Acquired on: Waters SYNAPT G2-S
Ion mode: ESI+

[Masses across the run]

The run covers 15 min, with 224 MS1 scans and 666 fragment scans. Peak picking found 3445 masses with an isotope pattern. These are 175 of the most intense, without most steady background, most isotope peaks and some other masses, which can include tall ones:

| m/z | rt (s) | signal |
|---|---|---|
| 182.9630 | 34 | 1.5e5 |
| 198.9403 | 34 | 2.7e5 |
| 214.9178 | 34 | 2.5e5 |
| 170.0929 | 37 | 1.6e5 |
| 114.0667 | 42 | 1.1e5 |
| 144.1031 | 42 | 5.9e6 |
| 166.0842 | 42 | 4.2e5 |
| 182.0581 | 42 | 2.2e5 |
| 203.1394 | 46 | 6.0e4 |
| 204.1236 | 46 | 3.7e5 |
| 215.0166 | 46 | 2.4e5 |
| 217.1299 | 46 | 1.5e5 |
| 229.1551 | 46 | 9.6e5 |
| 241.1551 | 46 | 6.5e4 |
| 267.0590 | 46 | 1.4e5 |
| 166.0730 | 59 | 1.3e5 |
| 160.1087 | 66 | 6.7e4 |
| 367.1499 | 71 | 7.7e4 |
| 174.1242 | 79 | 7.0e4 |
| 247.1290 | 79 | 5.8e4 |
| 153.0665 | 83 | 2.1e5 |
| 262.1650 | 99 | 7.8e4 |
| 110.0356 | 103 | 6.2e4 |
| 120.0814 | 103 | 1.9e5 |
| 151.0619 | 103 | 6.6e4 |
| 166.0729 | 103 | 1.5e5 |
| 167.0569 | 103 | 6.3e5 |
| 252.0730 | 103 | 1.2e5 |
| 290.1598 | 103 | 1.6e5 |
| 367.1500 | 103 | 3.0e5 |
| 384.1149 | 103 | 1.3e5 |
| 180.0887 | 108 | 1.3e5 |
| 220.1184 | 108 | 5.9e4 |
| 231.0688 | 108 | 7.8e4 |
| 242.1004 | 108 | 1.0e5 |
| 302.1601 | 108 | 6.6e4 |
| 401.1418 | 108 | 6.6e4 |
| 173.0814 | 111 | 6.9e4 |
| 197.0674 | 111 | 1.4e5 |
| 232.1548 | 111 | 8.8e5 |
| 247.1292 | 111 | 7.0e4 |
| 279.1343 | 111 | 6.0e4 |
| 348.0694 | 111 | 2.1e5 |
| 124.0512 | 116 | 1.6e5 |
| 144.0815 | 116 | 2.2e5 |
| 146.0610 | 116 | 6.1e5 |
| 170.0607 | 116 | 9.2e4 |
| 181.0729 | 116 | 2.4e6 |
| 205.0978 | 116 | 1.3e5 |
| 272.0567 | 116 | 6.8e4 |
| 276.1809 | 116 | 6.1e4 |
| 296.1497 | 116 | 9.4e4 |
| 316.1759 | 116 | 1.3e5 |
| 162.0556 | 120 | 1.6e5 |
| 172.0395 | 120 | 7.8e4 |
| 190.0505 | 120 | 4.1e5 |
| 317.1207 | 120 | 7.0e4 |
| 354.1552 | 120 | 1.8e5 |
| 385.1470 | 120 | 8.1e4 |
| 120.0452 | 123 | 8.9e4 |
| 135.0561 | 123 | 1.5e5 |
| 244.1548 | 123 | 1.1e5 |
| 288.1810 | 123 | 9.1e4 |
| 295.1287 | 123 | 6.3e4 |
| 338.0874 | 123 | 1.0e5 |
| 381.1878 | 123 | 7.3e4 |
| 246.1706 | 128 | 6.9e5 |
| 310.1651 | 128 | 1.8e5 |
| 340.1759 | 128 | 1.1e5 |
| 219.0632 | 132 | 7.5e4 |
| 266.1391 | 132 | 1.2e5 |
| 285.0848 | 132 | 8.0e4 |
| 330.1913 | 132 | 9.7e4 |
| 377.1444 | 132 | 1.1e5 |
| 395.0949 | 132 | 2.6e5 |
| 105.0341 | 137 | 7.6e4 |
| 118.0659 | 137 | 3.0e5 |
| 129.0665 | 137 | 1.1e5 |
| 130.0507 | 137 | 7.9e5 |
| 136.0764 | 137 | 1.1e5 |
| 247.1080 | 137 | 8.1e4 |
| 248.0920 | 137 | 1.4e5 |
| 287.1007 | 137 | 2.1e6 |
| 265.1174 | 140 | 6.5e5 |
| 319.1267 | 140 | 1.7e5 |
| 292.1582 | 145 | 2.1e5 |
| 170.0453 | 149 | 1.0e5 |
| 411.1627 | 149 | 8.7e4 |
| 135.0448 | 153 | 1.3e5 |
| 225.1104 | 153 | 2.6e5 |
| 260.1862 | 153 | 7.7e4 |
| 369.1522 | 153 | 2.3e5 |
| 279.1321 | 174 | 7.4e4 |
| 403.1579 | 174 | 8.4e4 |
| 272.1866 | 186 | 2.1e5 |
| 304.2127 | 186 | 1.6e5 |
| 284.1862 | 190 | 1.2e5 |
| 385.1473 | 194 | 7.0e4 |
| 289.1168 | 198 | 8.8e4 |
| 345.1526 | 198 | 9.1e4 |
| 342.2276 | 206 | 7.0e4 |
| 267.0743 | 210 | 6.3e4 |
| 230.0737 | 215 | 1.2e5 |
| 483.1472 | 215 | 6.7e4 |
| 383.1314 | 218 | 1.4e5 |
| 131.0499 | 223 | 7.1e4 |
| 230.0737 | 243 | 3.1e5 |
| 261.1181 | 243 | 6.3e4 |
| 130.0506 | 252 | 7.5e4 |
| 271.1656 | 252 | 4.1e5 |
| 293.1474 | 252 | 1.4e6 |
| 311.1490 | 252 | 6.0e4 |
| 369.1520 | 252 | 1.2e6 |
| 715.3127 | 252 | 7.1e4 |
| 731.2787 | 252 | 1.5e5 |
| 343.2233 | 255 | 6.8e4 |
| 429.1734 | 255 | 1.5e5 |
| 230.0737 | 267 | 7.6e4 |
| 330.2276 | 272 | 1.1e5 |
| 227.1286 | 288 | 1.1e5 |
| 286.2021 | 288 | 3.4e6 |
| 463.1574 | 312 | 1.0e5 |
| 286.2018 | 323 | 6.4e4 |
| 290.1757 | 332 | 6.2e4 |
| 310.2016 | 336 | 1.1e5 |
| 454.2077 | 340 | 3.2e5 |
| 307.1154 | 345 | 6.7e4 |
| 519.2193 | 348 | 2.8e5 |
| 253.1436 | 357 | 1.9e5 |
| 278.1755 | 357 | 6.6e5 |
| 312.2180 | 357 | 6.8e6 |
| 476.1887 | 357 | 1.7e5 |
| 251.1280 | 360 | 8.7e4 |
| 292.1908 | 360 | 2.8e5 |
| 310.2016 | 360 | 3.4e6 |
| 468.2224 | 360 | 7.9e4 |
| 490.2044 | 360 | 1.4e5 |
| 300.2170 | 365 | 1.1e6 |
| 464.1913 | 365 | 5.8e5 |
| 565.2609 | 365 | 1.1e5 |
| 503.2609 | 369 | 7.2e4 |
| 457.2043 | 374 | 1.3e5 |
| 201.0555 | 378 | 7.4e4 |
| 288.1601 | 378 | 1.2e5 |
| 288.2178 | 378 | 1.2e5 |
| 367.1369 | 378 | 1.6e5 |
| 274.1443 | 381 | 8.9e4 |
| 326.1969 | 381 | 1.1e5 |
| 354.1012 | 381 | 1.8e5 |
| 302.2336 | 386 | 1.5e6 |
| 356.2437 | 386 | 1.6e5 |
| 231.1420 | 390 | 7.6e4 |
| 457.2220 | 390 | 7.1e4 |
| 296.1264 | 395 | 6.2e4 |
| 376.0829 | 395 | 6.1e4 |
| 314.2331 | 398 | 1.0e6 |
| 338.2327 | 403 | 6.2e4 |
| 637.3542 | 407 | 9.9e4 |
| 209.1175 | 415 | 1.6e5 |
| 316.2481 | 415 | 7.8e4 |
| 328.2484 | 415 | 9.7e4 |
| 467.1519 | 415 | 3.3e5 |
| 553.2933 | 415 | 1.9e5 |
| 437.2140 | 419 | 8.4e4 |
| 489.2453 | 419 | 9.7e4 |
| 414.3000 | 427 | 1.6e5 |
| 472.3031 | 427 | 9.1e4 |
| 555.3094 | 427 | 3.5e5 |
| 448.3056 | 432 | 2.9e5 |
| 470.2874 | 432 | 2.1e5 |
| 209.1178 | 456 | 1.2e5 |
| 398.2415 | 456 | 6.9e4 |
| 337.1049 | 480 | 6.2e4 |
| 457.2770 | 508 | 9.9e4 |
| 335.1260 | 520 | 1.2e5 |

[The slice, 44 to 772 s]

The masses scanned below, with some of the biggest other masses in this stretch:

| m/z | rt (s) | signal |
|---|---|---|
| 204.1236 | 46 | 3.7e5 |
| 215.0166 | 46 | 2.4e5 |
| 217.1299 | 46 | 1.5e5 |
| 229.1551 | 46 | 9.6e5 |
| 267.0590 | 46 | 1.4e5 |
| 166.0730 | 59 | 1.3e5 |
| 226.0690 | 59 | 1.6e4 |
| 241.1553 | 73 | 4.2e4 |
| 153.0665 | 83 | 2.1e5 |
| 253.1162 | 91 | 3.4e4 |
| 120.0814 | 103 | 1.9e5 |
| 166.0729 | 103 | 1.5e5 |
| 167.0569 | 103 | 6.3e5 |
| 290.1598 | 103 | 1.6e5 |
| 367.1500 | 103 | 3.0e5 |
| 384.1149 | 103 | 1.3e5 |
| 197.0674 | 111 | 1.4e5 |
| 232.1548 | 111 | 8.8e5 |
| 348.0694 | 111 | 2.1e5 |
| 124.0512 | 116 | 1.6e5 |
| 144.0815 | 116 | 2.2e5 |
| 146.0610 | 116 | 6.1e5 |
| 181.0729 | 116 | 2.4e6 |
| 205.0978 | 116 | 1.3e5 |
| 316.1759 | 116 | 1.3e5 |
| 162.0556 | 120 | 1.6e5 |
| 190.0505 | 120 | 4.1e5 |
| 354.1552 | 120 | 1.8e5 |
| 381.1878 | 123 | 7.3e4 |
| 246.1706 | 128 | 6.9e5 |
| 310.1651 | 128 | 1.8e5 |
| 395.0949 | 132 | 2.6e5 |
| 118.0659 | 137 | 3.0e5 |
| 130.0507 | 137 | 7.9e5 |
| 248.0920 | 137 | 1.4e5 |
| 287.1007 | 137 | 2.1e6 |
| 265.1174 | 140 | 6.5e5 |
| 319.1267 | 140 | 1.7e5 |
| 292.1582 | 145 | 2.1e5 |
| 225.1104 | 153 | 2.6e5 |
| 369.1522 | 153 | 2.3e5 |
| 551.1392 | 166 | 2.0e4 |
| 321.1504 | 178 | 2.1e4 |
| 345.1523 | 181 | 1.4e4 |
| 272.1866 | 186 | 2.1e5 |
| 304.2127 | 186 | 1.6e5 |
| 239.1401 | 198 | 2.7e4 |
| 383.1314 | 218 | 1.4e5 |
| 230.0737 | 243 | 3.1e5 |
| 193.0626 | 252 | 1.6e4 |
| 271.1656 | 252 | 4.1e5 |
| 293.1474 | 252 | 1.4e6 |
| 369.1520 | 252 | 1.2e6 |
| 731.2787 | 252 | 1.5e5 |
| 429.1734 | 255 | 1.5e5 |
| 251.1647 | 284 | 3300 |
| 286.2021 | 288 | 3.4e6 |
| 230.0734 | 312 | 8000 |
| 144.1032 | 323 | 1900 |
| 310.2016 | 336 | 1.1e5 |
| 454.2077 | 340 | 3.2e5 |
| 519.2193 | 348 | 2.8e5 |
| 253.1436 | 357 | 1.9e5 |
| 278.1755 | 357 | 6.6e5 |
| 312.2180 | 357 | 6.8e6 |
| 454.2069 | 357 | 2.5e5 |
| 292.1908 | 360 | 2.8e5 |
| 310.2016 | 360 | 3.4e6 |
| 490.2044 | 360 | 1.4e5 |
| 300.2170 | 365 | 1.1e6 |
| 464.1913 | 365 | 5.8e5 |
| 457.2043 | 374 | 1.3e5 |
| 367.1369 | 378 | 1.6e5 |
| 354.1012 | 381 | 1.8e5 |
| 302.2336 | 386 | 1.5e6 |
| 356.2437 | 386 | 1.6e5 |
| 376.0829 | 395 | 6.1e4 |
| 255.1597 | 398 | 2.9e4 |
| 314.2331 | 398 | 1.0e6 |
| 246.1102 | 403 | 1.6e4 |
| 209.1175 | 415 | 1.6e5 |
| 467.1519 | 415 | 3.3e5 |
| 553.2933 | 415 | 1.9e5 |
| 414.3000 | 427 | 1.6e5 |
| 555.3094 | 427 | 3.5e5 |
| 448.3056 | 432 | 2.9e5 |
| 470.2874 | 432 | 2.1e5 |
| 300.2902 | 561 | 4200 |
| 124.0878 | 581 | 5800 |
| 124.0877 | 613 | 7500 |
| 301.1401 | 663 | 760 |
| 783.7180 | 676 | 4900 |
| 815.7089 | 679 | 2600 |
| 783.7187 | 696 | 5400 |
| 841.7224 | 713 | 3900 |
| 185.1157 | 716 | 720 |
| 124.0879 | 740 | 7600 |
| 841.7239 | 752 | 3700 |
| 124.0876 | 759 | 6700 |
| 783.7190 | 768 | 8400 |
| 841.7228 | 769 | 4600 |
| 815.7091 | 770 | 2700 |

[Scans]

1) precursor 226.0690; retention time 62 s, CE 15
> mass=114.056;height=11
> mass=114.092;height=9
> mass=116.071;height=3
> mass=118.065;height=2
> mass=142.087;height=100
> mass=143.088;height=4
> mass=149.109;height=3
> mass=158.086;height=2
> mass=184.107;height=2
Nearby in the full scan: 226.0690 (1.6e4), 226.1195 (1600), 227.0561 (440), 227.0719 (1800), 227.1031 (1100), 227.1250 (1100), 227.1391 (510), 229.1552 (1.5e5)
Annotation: Small ions: 114.056 C5H8NO2+. Formula candidates: C10H12NO5+, score 0.46.

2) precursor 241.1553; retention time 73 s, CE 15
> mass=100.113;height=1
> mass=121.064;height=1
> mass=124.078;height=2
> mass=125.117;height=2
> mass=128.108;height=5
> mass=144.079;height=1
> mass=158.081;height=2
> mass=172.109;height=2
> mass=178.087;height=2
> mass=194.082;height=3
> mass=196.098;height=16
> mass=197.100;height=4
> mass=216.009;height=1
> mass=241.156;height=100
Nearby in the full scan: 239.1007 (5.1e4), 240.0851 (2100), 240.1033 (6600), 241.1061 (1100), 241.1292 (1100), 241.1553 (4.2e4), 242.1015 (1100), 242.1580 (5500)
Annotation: Tentative composition C12H21N2O3+. A better scan would help confirm this. (p = 0.80).
Peaks: 100.113 C6H14N+; 121.064 C8H9O+; 128.108 C7H14NO+; 158.081 C7H12NO3+; 178.087 C10H12NO2+; 196.098 C10H14NO3+; 241.156 C12H21N2O3+ precursor

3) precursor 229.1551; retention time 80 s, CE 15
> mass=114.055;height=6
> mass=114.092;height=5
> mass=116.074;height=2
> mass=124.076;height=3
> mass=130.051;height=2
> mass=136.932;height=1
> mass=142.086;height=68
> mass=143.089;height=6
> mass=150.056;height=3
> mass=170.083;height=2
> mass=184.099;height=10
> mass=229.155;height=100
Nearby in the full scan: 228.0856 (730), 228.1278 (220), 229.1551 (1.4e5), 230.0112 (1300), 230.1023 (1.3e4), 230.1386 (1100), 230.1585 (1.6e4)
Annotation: Tentatively Tmap, CC(C(=O)N1CCCC1C(=O)[O-])[N+](C)(C)C (C11H21N2O3, [M]+). (p = 0.65).
Peaks: 114.055 C5H8NO2+; 114.092 C6H12NO+; 124.076 C7H10NO+; 142.086 C7H12NO2+; 229.155 C11H21N2O3+ precursor
Ranked candidates: 0.65 Tmap, CC(C(=O)N1CCCC1C(=O)[O-])[N+](C)(C)C as [M]+; 0.03 C[N+](C)(C)CCC(=O)N1CCCC1C(=O)O as [M]+ (in silico); 0.32 none of these

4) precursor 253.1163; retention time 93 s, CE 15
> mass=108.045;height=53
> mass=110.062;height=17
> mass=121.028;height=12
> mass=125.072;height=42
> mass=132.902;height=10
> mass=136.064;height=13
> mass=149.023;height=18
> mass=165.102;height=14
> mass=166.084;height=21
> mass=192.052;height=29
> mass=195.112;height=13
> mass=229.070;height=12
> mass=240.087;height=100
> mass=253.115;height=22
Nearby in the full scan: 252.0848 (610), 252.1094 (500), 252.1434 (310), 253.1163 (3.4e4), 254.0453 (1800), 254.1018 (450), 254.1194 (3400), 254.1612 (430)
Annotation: Small ions: 125.072 C6H9N2O+.

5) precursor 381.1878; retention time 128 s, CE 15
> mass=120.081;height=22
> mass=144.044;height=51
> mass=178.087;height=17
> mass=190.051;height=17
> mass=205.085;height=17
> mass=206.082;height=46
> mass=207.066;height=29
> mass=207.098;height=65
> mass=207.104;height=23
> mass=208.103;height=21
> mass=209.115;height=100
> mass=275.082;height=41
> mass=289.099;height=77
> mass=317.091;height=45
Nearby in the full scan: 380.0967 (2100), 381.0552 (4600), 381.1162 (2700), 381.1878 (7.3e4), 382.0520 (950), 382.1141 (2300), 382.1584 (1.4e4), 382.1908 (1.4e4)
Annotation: Small ions: 120.081 C8H10N+. Commonly read as 120.081 (phenylalanine immonium), though other structures fit.

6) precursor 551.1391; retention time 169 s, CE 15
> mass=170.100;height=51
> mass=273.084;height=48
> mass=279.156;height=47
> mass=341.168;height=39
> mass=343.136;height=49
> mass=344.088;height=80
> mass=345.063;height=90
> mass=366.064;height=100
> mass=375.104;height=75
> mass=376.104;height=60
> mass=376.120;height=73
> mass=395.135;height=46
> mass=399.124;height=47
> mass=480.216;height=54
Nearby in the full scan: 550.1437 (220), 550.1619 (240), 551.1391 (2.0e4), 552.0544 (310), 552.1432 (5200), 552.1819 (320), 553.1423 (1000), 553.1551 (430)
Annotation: Ion formula C25H27O14+; adduct and structure open. A better scan would help confirm this.

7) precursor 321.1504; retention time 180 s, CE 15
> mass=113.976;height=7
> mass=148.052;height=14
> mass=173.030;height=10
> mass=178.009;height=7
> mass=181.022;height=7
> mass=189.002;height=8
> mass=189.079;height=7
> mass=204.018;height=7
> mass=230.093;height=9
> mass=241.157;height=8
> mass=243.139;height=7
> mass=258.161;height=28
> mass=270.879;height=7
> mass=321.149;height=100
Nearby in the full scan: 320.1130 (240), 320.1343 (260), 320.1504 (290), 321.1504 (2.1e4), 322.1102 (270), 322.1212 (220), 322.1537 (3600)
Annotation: Not annotated.

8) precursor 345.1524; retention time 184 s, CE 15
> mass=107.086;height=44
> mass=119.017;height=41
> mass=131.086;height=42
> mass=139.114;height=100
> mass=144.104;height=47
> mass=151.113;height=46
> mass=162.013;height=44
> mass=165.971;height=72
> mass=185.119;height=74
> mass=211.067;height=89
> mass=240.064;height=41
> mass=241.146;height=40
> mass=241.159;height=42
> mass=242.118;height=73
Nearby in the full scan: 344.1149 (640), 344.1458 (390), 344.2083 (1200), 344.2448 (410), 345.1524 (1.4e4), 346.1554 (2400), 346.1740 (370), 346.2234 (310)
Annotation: Tentative composition C14H26NaO8+. A better scan would help confirm this. Some main peaks are unassigned, so the spectrum may be mixed.

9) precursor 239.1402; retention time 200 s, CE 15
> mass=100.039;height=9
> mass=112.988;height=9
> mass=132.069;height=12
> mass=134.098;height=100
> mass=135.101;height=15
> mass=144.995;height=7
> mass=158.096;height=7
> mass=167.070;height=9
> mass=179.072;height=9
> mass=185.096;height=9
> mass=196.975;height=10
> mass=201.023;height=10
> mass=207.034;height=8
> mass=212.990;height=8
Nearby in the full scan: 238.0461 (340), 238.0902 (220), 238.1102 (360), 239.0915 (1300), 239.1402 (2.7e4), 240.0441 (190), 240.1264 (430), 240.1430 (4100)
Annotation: C12H19N2O3+; most likely C12H18N2O3 as [M+H]+. No structure assigned. (p = 0.90). Likely class: Carboxylic acids and derivatives. A better scan would help confirm this.
Peaks: 100.039 C4H6NO2+; 134.098 C9H12N+; 158.096 C11H12N+; 167.070 C9H11O3+
Ranked candidates for C12H18N2O3 [M+H]+: 0.19 CC(=O)NC(CCCCn1cccc1)C(=O)O (in silico); 0.81 none of these

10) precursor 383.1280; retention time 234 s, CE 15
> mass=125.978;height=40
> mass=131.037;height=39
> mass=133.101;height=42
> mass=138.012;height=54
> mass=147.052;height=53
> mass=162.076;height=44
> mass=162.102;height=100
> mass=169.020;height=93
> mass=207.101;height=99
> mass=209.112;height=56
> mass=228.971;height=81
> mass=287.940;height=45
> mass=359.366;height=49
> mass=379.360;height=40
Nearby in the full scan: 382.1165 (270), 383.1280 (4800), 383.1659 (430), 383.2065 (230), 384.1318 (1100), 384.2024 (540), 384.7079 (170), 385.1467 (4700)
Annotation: Tentative composition C16H24NaO9+. A better scan would help confirm this. Some main peaks are unassigned, so the spectrum may be mixed.

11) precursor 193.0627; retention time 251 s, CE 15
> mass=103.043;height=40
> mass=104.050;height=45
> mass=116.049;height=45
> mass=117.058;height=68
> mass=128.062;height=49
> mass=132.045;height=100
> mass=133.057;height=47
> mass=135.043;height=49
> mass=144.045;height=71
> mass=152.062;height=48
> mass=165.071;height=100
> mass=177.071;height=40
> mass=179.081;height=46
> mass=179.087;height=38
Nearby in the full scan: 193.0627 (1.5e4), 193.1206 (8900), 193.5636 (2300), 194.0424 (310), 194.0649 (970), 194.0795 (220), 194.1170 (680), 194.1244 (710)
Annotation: Tentative composition C12H10NaO+. Another ion of the same compound would help confirm this. Some main peaks are unassigned, so the spectrum may be mixed. The spectrum may be mixed.

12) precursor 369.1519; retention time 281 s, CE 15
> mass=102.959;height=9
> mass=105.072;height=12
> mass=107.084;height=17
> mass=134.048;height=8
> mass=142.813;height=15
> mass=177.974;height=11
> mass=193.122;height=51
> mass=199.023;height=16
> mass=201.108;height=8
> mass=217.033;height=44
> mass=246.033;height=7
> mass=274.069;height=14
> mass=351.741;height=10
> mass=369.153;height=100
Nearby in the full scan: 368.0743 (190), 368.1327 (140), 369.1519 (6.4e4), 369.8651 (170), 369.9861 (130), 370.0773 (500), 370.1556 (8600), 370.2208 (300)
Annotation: Tentative composition C16H26NaO8+.

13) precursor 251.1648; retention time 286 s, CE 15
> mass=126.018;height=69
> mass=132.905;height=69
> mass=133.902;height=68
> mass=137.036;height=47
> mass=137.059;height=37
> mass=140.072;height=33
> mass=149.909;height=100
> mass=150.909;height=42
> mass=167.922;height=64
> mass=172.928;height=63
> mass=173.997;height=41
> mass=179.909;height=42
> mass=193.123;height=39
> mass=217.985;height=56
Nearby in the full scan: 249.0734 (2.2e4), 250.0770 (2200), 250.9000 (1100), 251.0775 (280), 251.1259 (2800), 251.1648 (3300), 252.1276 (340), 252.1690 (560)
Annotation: Tentative composition C15H23O3+. A better scan would help confirm this. Some main peaks are unassigned, so the spectrum may be mixed. The spectrum may be mixed.

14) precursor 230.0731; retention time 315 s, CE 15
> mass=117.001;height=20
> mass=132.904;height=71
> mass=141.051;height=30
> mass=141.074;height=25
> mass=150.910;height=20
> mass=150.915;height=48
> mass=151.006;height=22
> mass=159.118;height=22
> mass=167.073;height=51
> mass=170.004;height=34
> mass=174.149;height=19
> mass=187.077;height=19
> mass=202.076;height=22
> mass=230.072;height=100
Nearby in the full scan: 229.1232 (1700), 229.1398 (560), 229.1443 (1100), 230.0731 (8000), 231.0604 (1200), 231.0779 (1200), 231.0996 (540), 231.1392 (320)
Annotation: Tentative composition C14H13ClN+. This spectrum alone may not be enough to confirm it. Some main peaks are unassigned, so the spectrum may be mixed.

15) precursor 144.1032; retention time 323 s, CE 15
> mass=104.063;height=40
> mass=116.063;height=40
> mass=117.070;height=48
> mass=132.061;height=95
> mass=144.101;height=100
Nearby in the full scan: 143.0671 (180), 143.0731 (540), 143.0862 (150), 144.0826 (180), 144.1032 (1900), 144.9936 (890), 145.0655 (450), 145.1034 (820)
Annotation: Tentative composition C7H14NO2+. A better scan would help confirm this. Some main peaks are unassigned, so the spectrum may be mixed. The spectrum may be mixed.

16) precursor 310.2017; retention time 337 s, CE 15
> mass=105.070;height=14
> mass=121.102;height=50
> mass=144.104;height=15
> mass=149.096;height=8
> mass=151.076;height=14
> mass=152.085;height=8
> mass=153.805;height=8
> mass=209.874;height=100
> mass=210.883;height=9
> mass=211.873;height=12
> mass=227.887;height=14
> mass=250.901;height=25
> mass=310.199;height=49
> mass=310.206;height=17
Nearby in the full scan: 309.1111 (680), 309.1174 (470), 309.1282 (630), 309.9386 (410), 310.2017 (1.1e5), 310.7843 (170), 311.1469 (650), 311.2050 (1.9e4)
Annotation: Tentative composition C17H28NO4+. Some main peaks are unassigned, so the spectrum may be mixed.

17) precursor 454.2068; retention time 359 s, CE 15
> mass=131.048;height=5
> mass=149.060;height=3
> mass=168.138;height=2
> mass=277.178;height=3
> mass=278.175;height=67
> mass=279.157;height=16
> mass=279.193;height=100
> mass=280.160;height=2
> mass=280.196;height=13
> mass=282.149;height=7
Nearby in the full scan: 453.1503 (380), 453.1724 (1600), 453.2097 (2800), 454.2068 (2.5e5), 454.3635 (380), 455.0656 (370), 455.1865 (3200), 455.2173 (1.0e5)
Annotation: Ion formula C22H32NO9+; adduct and structure open. A better scan would help confirm this.

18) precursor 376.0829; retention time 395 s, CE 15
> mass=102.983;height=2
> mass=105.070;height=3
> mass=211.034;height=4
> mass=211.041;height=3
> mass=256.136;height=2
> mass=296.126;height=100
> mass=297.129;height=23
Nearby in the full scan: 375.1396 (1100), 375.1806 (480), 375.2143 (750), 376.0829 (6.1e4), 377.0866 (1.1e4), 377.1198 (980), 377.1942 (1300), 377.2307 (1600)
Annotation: Tentative composition C16H19NNaO6S+. Another ion of the same compound would help confirm this. (p = 0.62).
Peaks: 296.126 C16H19NNaO3+

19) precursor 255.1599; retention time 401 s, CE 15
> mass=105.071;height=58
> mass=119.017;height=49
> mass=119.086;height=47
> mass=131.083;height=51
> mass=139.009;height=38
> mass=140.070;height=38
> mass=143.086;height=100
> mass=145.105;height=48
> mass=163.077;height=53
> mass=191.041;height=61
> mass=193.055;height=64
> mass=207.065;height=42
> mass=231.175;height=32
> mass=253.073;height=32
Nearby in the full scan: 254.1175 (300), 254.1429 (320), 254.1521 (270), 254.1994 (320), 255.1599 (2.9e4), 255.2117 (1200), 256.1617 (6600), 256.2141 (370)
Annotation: Tentative composition C14H23O4+. A better scan would help confirm this. Some main peaks are unassigned, so the spectrum may be mixed.

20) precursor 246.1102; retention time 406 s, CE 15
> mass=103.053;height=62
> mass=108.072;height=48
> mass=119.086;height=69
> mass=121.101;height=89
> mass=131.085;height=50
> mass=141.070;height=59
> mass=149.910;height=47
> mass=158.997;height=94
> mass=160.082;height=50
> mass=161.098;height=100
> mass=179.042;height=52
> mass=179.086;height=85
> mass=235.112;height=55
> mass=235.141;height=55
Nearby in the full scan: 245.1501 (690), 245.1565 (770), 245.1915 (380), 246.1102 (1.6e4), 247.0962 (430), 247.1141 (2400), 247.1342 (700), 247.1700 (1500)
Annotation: Tentative composition C12H17NNaO3+. Another ion of the same compound would help confirm this. Some main peaks are unassigned, so the spectrum may be mixed.

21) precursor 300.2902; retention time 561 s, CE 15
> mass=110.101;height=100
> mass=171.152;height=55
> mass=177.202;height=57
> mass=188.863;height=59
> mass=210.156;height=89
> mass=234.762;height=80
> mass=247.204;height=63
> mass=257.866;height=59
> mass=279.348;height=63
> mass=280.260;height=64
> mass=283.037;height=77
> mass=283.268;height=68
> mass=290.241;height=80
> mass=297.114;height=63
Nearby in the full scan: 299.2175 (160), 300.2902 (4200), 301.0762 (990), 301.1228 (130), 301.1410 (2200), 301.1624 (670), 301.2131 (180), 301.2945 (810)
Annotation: Tentative composition C18H38NO2+. Some main peaks are unassigned, so the spectrum may be mixed.

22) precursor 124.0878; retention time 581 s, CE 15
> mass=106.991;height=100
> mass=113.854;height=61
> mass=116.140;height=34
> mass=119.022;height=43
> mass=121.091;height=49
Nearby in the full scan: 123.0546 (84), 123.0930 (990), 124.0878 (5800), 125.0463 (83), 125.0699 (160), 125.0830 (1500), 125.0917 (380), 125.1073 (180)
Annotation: Tentative composition C6H10N3+. A better scan would help confirm this. Some main peaks are unassigned, so the spectrum may be mixed.

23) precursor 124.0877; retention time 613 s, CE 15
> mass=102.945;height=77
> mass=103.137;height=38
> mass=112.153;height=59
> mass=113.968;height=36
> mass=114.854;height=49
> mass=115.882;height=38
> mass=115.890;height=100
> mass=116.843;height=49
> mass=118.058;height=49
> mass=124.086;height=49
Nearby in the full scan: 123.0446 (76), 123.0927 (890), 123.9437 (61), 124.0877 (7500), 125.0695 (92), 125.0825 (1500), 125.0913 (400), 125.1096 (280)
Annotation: Ion formula C6H10N3+; adduct and structure open. A better scan would help confirm this. Some main peaks are unassigned, so the spectrum may be mixed.

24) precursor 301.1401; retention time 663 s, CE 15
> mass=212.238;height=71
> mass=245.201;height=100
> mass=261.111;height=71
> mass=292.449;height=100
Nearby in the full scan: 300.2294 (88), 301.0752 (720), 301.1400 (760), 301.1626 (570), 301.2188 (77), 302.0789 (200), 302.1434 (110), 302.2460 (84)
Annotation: Tentative composition C16H22NaO4+. Some main peaks are unassigned, so the spectrum may be mixed. The spectrum may be mixed.

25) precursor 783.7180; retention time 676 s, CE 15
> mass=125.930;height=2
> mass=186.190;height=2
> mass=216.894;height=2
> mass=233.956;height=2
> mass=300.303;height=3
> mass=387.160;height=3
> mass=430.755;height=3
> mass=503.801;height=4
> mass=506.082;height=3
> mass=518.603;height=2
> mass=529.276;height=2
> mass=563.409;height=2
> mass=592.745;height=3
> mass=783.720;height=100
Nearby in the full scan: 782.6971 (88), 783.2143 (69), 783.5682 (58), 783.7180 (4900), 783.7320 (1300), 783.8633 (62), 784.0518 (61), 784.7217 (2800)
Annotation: Tentative composition C47H95N2O6+. Another ion of the same compound would help confirm this.

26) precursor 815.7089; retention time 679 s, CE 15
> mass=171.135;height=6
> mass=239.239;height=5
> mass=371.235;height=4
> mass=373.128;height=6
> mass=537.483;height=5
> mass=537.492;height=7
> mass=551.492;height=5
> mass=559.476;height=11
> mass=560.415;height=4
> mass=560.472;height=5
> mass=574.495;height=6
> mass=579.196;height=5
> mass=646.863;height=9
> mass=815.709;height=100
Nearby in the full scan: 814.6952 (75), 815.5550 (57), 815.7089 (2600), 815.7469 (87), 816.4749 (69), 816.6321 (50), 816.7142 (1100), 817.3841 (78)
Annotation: Tentative composition C50H96NaO6+. This spectrum alone may not be enough to confirm it.

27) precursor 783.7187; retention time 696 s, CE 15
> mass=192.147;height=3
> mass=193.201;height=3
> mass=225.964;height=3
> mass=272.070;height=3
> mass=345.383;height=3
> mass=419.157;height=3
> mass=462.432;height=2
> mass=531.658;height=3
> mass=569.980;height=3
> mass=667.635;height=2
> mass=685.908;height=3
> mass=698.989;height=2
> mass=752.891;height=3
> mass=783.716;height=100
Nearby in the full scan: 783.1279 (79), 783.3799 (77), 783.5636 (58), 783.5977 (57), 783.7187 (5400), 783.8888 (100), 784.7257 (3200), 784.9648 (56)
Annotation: Tentative composition C47H95N2O6+. Another ion of the same compound would help confirm this.

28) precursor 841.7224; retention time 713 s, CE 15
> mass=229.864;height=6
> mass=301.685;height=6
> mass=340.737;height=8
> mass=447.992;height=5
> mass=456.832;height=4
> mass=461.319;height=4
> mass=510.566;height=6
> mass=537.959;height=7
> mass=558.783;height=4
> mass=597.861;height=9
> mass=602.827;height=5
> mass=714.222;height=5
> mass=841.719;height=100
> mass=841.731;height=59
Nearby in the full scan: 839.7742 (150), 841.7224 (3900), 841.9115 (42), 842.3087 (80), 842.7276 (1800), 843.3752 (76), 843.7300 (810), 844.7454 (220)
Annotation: Tentative composition C52H98NaO6+. Another ion of the same compound would help confirm this.

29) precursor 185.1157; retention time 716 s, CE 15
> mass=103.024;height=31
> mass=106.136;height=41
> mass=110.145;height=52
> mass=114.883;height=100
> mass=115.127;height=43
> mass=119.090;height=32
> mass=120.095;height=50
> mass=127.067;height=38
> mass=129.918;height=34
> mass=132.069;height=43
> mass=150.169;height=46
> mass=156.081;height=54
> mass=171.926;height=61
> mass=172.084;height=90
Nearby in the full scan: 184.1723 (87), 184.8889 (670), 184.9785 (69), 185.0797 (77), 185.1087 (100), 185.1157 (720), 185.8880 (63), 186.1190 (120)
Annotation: Not annotated. The spectrum may be mixed.

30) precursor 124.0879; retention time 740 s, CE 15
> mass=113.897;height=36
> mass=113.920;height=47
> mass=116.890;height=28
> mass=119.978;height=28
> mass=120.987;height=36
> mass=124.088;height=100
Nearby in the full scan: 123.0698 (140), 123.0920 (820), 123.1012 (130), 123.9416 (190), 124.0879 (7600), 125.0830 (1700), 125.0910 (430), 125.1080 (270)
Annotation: Tentative composition C6H10N3+. A better scan would help confirm this.

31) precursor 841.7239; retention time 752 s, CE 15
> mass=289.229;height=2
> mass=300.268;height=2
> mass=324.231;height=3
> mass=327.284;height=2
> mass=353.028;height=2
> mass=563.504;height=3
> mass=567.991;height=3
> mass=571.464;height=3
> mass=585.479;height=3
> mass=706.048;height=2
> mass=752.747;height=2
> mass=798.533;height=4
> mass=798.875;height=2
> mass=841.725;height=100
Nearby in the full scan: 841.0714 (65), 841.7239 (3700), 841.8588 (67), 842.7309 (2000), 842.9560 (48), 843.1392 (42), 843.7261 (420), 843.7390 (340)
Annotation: Tentative composition C52H98NaO6+. Another ion of the same compound would help confirm this.

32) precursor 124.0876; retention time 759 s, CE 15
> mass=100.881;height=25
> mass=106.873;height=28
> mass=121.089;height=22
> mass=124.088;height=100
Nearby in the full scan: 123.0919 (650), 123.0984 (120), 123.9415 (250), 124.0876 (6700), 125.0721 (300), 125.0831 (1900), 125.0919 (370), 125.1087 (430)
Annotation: Ion formula C6H10N3+; adduct and structure open. A better scan would help confirm this.

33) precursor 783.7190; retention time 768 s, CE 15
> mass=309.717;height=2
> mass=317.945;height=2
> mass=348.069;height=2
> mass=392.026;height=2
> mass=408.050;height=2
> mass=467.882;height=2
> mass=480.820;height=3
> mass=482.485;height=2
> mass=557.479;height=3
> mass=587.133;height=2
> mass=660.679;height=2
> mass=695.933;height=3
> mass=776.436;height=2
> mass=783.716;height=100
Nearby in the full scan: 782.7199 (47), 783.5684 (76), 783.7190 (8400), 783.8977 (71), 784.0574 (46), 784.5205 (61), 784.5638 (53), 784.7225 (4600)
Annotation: Tentative composition C47H95N2O6+. Another ion of the same compound would help confirm this.

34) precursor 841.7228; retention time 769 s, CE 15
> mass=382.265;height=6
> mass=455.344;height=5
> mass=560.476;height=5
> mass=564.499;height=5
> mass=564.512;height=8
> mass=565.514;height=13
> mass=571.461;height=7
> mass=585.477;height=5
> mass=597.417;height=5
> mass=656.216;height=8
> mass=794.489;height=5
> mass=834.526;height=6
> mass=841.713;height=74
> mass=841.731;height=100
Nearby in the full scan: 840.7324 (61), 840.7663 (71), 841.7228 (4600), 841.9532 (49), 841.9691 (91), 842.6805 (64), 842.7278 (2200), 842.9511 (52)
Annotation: Tentative composition C52H98NaO6+. Another ion of the same compound would help confirm this.

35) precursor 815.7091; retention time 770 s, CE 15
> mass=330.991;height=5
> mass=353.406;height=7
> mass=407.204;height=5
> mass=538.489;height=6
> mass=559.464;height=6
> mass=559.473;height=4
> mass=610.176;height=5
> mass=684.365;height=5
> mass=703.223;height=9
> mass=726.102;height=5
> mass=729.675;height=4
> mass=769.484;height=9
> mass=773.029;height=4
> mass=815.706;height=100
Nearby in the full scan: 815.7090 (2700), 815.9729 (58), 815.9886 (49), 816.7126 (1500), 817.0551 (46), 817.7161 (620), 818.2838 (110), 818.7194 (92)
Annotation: Ion formula C50H96NaO6+; adduct and structure open. Another ion of the same compound would help confirm this.

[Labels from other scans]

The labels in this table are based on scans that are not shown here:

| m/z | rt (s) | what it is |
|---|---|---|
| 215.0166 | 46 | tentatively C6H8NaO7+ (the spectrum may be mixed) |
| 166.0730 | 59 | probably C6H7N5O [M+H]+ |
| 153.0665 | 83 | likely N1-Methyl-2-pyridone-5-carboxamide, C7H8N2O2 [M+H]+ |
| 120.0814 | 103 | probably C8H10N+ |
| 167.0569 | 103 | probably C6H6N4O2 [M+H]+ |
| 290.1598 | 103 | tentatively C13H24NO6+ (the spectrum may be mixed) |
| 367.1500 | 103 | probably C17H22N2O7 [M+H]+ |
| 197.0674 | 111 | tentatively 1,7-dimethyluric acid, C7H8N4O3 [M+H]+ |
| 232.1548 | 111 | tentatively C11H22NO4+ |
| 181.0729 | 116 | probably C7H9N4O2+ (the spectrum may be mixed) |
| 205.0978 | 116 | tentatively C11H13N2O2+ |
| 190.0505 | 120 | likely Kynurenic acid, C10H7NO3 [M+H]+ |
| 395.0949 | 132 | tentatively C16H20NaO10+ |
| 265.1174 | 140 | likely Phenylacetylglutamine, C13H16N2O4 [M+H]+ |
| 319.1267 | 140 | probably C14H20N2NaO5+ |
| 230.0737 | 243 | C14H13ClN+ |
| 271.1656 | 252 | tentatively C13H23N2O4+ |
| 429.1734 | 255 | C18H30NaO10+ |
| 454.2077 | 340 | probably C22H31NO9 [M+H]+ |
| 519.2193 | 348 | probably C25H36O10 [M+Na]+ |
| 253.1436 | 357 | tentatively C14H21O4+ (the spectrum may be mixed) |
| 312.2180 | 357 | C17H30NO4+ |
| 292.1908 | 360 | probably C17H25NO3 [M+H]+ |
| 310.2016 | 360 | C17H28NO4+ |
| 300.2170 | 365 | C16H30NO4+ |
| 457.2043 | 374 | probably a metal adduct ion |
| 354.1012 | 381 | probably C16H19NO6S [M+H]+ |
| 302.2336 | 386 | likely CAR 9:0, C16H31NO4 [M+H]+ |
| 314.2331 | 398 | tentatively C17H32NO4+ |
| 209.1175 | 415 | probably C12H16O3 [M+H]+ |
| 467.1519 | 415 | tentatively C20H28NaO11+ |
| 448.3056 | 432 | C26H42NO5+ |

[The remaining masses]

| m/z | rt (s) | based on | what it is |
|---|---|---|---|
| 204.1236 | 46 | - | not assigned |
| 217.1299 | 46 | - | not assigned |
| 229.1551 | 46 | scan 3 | tentatively Tmap, C11H21N2O3 [M]+ |
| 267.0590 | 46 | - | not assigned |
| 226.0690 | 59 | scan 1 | not assigned |
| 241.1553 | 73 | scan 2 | tentatively C12H21N2O3+ |
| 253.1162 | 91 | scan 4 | not assigned |
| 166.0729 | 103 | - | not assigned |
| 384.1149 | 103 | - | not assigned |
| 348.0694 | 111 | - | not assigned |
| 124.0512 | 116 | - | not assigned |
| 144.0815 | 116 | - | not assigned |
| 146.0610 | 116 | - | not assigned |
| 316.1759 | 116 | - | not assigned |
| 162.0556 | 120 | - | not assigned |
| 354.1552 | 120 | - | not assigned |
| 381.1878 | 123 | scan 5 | not assigned |
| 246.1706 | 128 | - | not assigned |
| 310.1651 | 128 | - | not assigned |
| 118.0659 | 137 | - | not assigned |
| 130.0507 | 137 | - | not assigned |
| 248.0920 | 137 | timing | probably [M+H-NH3]+ of the molecule that gives 265.1174 (likely Phenylacetylglutamine) |
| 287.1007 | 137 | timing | probably [M+Na]+ of the molecule that gives 265.1174 (likely Phenylacetylglutamine) |
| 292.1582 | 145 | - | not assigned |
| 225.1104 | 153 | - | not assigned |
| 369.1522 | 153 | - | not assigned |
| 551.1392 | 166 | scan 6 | probably C25H27O14+ |
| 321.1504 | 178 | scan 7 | not assigned |
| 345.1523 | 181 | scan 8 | tentatively C14H26NaO8+ (the spectrum may be mixed) |
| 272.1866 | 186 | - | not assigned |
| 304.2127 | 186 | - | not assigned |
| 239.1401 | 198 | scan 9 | probably C12H18N2O3 [M+H]+ |
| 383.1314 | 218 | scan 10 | tentatively C16H24NaO9+ (the spectrum may be mixed) |
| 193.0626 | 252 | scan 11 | tentatively C12H10NaO+ (the spectrum may be mixed) |
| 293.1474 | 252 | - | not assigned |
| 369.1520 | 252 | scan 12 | tentatively C16H26NaO8+ |
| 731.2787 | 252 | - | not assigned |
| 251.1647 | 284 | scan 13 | tentatively C15H23O3+ (the spectrum may be mixed) |
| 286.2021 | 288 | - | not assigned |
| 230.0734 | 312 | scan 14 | tentatively C14H13ClN+ (the spectrum may be mixed) |
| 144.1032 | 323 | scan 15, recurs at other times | tentatively C7H14NO2+ (the spectrum may be mixed) (perhaps background, or a peak's tail) |
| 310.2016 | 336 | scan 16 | tentatively C17H28NO4+ (the spectrum may be mixed) |
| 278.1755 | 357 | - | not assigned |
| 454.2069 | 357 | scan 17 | probably C22H32NO9+ |
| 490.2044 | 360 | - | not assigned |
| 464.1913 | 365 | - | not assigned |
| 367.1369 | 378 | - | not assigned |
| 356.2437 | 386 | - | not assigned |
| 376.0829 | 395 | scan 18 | tentatively C16H19NNaO6S+ |
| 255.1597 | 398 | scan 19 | tentatively C14H23O4+ (the spectrum may be mixed) |
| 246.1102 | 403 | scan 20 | tentatively C12H17NNaO3+ (the spectrum may be mixed) |
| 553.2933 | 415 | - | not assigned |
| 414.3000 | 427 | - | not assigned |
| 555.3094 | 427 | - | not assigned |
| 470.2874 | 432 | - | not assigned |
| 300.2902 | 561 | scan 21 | tentatively C18H38NO2+ (the spectrum may be mixed) |
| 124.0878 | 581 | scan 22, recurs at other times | tentatively C6H10N3+ (the spectrum may be mixed) (perhaps background, or a peak's tail) |
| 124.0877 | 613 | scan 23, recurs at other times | probably C6H10N3+ (the spectrum may be mixed) (perhaps background, or a peak's tail) |
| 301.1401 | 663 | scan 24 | tentatively C16H22NaO4+ (the spectrum may be mixed) |
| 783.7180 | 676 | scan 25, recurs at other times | tentatively C47H95N2O6+ (perhaps background, or a peak's tail) |
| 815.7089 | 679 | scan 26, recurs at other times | tentatively C50H96NaO6+ (perhaps background, or a peak's tail) |
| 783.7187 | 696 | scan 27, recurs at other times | tentatively C47H95N2O6+ (perhaps background, or a peak's tail) |
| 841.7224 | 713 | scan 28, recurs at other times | tentatively C52H98NaO6+ (perhaps background, or a peak's tail) |
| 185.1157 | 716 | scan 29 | not assigned |
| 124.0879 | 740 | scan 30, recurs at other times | tentatively C6H10N3+ (perhaps background, or a peak's tail) |
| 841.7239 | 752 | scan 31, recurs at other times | tentatively C52H98NaO6+ (perhaps background, or a peak's tail) |
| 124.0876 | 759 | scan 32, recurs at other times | probably C6H10N3+ (perhaps background, or a peak's tail) |
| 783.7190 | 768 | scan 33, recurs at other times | tentatively C47H95N2O6+ (perhaps background, or a peak's tail) |
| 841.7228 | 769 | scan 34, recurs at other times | tentatively C52H98NaO6+ (perhaps background, or a peak's tail) |
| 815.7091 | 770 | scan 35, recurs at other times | probably C50H96NaO6+ (perhaps background, or a peak's tail) |

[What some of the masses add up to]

- At 140 s, 3 masses probably come from one molecule, likely Phenylacetylglutamine (C13H16N2O4): 265.1174 [M+H]+, 287.1007 [M+Na]+ and 248.0920 [M+H-NH3]+.